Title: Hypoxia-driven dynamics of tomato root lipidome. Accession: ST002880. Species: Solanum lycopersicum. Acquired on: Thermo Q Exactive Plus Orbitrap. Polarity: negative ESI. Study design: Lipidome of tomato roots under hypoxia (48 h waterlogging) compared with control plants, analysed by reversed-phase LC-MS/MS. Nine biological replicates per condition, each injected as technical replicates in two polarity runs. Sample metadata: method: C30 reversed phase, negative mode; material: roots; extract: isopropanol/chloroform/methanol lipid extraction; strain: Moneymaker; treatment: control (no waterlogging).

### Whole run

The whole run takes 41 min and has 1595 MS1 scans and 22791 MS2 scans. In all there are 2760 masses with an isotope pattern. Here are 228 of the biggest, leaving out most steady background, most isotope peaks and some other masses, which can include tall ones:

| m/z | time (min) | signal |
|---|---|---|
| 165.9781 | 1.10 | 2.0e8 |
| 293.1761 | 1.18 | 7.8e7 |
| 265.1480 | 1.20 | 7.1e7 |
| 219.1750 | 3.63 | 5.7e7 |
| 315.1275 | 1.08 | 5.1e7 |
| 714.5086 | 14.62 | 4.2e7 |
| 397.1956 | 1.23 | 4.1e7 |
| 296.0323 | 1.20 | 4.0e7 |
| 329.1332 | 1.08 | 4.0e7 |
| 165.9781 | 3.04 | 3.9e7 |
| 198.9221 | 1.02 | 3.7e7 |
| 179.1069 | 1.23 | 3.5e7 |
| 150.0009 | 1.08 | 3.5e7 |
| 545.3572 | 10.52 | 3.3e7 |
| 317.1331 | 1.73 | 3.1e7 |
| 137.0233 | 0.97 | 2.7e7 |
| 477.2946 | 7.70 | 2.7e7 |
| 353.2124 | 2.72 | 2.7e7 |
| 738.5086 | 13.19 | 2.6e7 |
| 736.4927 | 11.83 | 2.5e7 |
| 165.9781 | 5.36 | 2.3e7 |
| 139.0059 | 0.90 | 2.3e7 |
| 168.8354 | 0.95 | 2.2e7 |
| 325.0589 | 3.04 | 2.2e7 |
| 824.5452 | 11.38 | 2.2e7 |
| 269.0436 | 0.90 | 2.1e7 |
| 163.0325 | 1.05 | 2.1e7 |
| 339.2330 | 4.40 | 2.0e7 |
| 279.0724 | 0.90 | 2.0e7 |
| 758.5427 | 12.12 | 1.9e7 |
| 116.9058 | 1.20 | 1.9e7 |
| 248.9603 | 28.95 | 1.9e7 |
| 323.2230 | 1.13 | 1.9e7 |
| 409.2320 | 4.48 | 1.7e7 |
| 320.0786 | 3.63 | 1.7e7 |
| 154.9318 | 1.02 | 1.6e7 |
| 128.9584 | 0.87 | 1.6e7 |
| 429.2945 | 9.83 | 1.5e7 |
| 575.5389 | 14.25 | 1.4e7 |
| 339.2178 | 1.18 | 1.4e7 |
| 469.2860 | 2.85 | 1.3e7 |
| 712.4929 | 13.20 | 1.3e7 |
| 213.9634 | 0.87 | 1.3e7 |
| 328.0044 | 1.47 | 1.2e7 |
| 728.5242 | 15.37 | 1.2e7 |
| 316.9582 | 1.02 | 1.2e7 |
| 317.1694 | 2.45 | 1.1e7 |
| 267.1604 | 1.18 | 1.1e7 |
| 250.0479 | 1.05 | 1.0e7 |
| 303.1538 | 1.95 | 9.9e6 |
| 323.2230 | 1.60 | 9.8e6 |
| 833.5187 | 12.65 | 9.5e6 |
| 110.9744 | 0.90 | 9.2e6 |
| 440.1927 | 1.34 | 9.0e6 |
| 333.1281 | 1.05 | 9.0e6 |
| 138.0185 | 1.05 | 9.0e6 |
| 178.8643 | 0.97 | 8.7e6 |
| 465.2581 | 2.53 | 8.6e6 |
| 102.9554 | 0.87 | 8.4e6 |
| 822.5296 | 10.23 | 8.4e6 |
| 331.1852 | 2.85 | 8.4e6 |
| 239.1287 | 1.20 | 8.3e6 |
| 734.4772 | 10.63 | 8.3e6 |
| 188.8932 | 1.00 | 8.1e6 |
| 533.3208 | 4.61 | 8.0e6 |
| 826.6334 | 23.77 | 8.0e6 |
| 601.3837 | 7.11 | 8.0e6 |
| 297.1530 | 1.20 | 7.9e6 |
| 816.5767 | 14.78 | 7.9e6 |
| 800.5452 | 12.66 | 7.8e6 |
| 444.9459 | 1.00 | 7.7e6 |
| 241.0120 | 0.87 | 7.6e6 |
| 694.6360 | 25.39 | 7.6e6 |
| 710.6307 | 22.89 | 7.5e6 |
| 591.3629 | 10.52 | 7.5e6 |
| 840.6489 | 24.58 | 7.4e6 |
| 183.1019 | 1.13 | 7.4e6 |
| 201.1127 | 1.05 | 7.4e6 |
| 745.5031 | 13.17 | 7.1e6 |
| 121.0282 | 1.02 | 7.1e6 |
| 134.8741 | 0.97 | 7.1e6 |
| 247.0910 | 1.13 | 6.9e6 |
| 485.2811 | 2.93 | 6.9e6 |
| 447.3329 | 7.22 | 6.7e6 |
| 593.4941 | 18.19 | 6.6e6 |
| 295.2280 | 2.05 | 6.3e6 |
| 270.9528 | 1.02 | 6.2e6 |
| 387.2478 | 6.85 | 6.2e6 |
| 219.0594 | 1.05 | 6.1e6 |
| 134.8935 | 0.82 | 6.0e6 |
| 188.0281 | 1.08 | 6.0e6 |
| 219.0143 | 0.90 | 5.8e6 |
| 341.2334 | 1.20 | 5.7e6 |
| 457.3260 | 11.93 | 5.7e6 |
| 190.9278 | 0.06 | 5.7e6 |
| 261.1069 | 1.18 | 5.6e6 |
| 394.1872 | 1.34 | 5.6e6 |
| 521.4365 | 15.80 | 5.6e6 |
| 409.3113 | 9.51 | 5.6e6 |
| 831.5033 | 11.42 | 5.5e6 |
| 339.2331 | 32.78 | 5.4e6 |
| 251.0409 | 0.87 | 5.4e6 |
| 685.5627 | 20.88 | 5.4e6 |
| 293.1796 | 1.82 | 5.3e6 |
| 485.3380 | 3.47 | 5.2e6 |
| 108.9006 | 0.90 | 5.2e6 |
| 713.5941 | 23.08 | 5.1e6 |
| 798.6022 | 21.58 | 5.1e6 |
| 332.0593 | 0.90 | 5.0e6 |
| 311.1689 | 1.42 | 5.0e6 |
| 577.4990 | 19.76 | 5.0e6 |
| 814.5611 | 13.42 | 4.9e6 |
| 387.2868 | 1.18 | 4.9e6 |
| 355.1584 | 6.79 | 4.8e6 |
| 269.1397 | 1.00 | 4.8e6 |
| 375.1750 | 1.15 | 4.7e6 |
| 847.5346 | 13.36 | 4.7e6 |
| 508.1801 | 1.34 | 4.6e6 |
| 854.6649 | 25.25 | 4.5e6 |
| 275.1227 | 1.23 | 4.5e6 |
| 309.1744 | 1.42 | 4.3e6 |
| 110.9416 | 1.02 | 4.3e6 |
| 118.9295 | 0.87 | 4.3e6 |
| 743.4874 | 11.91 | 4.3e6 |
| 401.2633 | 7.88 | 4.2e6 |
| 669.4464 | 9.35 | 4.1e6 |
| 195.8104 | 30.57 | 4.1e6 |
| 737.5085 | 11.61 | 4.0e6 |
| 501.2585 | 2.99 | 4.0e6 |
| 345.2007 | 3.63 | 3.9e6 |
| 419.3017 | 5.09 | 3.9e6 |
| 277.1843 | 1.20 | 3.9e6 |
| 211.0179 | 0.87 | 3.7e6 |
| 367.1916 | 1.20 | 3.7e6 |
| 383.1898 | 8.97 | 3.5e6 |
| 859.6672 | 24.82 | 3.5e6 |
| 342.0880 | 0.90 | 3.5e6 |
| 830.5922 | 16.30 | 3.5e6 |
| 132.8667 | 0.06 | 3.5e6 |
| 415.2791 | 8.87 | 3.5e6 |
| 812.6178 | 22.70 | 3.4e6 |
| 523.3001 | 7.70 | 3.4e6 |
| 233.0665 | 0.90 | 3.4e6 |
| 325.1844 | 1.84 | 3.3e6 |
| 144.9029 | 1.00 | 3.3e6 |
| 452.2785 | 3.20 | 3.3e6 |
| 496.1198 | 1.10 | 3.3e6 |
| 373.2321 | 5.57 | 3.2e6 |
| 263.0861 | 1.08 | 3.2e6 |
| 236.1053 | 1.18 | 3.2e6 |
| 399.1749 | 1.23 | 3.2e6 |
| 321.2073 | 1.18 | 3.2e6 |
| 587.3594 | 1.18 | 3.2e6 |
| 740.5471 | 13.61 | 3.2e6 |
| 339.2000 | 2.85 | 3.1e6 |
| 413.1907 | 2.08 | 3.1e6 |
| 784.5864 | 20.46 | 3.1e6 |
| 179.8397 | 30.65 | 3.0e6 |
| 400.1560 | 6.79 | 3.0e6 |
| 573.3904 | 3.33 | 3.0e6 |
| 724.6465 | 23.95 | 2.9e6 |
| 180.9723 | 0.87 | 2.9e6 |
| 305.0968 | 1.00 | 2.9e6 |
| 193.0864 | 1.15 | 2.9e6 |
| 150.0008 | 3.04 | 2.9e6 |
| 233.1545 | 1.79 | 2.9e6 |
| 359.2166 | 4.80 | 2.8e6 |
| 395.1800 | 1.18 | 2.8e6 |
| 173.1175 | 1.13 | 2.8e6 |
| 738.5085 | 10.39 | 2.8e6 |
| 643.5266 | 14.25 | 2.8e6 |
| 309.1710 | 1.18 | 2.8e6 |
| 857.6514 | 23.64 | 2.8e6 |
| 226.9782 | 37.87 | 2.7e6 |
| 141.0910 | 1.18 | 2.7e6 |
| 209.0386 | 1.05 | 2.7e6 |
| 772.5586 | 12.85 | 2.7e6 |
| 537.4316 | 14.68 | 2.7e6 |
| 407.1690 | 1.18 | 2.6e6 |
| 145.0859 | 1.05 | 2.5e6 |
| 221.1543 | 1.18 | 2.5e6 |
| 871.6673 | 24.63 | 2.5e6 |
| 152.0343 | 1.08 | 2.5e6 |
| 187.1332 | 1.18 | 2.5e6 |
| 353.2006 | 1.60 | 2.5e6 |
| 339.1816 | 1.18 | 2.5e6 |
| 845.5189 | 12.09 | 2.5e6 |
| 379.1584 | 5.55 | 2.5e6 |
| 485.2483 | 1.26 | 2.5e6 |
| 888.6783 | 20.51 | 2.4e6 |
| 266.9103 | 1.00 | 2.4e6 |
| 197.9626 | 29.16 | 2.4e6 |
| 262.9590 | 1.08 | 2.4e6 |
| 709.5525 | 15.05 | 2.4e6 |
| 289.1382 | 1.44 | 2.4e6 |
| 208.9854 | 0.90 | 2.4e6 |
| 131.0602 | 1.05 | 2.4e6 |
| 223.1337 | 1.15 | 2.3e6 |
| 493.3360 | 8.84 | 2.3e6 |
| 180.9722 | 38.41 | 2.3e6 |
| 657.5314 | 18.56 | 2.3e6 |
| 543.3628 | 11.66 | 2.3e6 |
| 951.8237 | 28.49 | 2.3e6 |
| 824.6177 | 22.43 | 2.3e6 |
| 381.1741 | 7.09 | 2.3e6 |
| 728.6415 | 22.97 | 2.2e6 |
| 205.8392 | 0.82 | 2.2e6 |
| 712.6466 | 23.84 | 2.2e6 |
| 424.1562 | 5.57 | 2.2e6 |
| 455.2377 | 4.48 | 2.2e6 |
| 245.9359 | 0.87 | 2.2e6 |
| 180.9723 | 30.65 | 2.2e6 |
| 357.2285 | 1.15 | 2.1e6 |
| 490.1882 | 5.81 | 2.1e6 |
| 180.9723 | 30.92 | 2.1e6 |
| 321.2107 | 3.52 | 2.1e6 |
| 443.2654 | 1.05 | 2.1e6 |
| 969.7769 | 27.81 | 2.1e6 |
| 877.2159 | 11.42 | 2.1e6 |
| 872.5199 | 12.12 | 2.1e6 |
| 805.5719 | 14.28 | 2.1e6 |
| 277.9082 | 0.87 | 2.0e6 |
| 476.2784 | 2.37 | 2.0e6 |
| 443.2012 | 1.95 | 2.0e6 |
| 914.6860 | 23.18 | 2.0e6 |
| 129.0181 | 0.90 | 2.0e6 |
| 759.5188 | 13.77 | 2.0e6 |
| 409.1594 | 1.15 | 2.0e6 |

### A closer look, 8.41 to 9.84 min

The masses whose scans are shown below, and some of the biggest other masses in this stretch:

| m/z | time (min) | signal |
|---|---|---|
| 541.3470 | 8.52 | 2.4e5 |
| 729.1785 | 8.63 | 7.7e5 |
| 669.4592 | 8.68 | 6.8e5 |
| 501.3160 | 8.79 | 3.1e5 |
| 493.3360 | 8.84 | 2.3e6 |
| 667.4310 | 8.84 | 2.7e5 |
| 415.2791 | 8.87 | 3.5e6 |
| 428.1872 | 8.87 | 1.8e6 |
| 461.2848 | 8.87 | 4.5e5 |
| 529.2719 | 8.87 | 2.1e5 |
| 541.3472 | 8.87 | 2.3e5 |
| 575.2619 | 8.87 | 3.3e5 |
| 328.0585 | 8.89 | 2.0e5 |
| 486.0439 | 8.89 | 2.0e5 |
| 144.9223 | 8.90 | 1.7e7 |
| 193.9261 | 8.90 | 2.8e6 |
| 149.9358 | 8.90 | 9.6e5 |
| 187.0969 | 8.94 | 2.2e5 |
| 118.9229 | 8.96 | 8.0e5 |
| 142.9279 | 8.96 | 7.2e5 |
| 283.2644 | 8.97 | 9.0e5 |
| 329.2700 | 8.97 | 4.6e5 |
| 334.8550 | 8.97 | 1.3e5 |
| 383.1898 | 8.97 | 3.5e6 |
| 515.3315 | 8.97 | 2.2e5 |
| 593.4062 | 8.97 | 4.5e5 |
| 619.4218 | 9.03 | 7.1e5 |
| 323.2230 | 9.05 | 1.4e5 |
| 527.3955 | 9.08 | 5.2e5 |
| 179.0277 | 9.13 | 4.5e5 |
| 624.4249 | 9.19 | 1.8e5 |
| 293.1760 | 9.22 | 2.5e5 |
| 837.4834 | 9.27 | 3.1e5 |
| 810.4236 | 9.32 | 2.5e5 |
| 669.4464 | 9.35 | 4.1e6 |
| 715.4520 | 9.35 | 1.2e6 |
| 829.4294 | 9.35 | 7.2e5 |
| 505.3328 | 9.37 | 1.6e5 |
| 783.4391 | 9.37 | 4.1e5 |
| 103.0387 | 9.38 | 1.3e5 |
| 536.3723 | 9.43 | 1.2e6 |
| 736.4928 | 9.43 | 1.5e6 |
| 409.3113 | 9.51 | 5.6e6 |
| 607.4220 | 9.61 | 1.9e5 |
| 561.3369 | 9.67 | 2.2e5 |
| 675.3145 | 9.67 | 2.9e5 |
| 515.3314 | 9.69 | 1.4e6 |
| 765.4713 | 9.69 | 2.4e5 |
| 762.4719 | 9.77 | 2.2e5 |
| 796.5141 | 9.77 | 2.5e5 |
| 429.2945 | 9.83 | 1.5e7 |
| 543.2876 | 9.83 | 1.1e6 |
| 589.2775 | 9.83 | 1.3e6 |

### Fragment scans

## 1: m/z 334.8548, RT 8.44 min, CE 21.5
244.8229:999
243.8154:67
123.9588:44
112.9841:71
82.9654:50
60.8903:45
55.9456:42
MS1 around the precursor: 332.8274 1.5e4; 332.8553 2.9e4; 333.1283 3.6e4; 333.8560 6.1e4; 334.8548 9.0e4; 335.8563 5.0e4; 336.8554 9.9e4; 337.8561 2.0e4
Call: Likely inorganic or metal-containing ion. This scan alone may not settle the call. Estimated probability 0.78.

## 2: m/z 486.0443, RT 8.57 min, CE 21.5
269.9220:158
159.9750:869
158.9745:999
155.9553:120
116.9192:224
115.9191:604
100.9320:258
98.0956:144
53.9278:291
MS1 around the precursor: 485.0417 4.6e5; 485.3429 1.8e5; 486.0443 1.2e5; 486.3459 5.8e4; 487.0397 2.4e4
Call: Likely inorganic or metal-containing ion. Estimated probability 0.80. The spectrum may be mixed.

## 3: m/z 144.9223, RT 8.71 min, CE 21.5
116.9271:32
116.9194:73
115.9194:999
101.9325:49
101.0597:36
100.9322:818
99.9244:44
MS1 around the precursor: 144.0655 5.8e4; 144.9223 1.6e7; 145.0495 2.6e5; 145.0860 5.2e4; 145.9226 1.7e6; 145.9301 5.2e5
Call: Likely inorganic or metal-containing ion. Estimated probability 0.80.

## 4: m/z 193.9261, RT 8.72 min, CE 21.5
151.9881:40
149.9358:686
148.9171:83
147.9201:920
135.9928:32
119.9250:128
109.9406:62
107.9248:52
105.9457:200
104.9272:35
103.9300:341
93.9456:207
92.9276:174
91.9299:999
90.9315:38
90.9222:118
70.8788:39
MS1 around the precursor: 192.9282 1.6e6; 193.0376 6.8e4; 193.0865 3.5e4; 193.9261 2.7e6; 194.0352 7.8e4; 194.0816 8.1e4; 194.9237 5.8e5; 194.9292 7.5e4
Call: Likely inorganic or metal-containing ion. Estimated probability 0.80.

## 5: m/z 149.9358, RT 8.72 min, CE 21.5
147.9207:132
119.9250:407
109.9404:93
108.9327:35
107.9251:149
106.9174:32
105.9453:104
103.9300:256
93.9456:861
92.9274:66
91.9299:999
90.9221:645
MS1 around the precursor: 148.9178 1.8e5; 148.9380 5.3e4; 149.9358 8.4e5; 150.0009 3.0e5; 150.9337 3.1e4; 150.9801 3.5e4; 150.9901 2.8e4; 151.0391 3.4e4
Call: Likely inorganic or metal-containing ion. Estimated probability 0.80.

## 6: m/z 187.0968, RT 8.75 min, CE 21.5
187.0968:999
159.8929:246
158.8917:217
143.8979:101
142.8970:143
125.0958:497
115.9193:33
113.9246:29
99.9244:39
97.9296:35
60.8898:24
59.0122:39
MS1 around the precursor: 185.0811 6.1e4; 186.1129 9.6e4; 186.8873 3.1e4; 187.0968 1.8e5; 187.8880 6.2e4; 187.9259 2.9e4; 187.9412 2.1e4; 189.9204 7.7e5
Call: Likely inorganic or metal-containing ion. This scan alone may not settle the call. Estimated probability 0.78.

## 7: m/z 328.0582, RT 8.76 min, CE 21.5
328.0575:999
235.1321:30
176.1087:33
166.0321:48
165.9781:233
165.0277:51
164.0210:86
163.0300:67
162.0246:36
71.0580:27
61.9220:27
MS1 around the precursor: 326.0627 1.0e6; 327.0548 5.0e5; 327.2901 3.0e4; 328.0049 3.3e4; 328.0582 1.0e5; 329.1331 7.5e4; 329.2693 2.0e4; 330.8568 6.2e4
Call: Likely formula C16H15N3OS2 ([M-H]-, ion C16H14N3OS2-).

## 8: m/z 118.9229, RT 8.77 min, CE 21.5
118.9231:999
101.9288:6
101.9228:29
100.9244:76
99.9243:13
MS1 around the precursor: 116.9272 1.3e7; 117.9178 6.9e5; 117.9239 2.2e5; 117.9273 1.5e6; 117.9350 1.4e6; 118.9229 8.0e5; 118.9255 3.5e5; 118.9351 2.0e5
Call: Likely inorganic or metal-containing ion. Estimated probability 0.80.

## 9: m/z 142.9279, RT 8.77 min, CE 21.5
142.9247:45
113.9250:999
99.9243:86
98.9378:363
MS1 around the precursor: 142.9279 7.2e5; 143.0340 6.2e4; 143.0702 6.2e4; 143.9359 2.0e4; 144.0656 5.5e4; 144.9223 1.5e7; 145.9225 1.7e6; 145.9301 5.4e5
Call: Likely inorganic or metal-containing ion. Estimated probability 0.80.

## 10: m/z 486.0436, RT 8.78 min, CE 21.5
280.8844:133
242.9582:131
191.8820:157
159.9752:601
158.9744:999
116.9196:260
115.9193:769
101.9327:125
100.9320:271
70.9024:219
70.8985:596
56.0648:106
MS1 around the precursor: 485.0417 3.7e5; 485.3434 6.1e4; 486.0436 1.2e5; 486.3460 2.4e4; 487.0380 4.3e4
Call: Likely inorganic or metal-containing ion. Estimated probability 0.80.

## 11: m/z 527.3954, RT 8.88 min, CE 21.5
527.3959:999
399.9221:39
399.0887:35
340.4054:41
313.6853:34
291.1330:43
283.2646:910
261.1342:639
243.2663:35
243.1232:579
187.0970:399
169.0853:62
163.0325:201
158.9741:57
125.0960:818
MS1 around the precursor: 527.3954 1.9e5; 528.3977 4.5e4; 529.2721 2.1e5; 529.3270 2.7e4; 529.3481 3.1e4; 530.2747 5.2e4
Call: Composition C30H55O7-; not identified further. Estimated probability 1.00. Likely class: Glycerolipids.
Peak assignments:
  527.3959 precursor
  283.2646 C18H35O2-
  261.1342 C12H21O6-
  243.1232 C12H19O5-
  187.0970 C9H15O4-

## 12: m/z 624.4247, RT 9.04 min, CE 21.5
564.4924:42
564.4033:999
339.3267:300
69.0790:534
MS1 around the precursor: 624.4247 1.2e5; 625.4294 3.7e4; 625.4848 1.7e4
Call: [M+HCOO]- of LPC 22:0, C30H62NO7P (rule-based lipid annotation).
Peak assignments:
  564.4033 C29H59NO7P-
  339.3267 C22H43O2-

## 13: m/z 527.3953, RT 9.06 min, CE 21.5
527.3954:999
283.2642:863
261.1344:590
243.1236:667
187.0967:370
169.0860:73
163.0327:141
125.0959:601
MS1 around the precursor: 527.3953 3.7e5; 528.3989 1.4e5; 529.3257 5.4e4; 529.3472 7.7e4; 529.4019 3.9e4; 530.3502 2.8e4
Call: Composition C30H55O7-; not identified further. Estimated probability 1.00. Likely class: Glycerolipids.
Peak assignments:
  527.3954 precursor
  283.2642 C18H35O2-
  261.1344 C12H21O6-
  243.1236 C12H19O5-
  187.0967 C9H15O4-
  169.0860 C9H13O3-

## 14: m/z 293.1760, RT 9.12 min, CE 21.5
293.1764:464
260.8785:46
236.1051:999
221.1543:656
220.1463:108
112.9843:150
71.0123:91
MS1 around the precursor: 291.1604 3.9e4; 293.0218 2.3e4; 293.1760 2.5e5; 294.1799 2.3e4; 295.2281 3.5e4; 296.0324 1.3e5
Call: Likely formula C17H26O4 ([M-H]-, ion C17H25O4-). Estimated probability 0.99.
Ranked candidates for C17H26O4 [M-H]-:
  CC(C)(C)C1=CC(O)(CCC(=O)O)C=C(C(C)(C)C)C1=O 37%
  CCOC(=O)C1=CC(O)(C(C)(C)C)C(=O)C(C(C)(C)C)=C1 4%
  (3,5-ditert-butyl-4-hydroxyphenyl) 3-hydroxypropanoate, CC(C)(C)c1cc(OC(=O)CCO)cc(C(C)(C)C)c1O 4%
  other 55%
Peak assignments:
  293.1764 precursor
  236.1051 C13H16O4-•
  221.1543 C14H21O2-
  220.1463 C14H20O2-•

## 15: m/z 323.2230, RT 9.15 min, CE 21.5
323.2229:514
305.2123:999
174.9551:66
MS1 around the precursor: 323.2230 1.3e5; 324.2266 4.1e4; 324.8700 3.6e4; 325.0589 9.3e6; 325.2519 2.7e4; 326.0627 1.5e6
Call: Likely formula C19H32O4 ([M-H]-, ion C19H31O4-). Estimated probability 0.88.
Peak assignments:
  323.2229 precursor
  305.2123 C19H29O3-

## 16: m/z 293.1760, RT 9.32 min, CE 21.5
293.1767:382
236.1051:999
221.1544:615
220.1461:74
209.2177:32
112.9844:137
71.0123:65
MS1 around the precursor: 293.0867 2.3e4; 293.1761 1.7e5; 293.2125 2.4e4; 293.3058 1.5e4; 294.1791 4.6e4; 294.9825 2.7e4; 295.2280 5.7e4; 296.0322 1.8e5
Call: Likely formula C17H26O4 ([M-H]-, ion C17H25O4-). Estimated probability 0.99.
Ranked candidates for C17H26O4 [M-H]-:
  CC(C)(C)C1=CC(O)(CCC(=O)O)C=C(C(C)(C)C)C1=O 37%
  CCOC(=O)C1=CC(O)(C(C)(C)C)C(=O)C(C(C)(C)C)=C1 4%
  (3,5-ditert-butyl-4-hydroxyphenyl) 3-hydroxypropanoate, CC(C)(C)c1cc(OC(=O)CCO)cc(C(C)(C)C)c1O 4%
  other 55%
Peak assignments:
  293.1767 precursor
  236.1051 C13H16O4-•
  221.1544 C14H21O2-

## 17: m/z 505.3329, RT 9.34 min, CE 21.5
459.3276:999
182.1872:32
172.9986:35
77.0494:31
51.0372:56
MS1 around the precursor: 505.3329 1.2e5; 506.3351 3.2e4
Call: Best ion formula, uncertain: C33H45O4-. Estimated probability 0.51.
Peak assignments:
  459.3276 C32H43O2-

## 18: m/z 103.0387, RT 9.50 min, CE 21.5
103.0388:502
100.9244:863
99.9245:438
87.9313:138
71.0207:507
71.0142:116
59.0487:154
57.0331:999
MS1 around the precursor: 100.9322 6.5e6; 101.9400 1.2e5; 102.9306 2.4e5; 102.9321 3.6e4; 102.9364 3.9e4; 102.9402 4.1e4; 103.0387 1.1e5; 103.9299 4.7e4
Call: Neutral losses: CH2O2 to 57.0331. Formula: undetermined. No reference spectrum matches. The spectrum may be mixed.

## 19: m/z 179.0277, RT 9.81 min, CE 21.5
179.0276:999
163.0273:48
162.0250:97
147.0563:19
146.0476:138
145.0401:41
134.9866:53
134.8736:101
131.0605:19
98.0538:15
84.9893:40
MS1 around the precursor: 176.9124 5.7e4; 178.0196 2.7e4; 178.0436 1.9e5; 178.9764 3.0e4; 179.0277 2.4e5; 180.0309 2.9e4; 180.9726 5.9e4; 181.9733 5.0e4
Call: Neutral losses: H2S to 145.0401. Formula: undetermined. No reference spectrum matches.

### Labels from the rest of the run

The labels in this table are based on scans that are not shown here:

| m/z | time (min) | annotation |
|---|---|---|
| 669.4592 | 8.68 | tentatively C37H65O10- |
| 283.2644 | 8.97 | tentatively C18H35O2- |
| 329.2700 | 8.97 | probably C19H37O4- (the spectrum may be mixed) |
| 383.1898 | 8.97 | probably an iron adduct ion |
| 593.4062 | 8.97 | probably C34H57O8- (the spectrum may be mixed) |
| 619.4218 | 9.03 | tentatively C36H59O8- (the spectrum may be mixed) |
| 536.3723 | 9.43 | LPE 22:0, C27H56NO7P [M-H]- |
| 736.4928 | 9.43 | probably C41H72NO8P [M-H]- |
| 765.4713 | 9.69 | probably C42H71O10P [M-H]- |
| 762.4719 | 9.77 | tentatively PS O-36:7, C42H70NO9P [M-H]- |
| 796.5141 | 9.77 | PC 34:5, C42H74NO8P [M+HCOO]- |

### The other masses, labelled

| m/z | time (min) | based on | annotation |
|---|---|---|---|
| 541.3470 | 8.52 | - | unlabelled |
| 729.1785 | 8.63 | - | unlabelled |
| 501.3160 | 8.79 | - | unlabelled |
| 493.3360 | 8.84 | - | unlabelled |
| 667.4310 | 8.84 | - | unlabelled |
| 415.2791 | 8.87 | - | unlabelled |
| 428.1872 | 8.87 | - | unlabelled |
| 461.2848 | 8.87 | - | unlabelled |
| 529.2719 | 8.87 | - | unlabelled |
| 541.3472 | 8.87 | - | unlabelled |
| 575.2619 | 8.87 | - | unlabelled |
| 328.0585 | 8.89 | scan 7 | probably C16H15N3OS2 [M-H]- |
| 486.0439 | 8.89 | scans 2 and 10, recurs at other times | probably an inorganic or metal-containing ion (perhaps background, or a peak's tail) |
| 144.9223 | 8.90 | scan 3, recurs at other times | probably an inorganic or metal-containing ion (perhaps background, or a peak's tail) |
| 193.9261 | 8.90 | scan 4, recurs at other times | probably an inorganic or metal-containing ion (perhaps background, or a peak's tail) |
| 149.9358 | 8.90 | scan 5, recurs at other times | probably an inorganic or metal-containing ion (perhaps background, or a peak's tail) |
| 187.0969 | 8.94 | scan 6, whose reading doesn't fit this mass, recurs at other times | unlabelled (perhaps background, or a peak's tail) |
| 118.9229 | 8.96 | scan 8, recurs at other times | probably an inorganic or metal-containing ion (perhaps background, or a peak's tail) |
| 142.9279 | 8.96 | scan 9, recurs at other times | probably an inorganic or metal-containing ion (perhaps background, or a peak's tail) |
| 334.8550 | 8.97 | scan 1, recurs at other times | probably an inorganic or metal-containing ion (perhaps background, or a peak's tail) |
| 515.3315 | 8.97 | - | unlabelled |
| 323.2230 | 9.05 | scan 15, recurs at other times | probably C19H32O4 [M-H]- (perhaps background, or a peak's tail) |
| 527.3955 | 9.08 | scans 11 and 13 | C30H55O7- |
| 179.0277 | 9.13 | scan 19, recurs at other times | unlabelled (perhaps background, or a peak's tail) |
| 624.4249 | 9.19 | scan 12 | LPC 22:0, C30H62NO7P [M+HCOO]- |
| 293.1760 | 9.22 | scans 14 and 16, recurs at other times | probably C17H26O4 [M-H]- (perhaps background, or a peak's tail) |
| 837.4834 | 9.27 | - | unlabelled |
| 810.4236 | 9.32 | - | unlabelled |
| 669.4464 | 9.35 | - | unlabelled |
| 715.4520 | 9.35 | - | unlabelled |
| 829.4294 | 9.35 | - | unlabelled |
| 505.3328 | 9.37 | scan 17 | tentatively C33H45O4- |
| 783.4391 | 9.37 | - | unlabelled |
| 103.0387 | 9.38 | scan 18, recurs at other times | unlabelled (perhaps background, or a peak's tail) |
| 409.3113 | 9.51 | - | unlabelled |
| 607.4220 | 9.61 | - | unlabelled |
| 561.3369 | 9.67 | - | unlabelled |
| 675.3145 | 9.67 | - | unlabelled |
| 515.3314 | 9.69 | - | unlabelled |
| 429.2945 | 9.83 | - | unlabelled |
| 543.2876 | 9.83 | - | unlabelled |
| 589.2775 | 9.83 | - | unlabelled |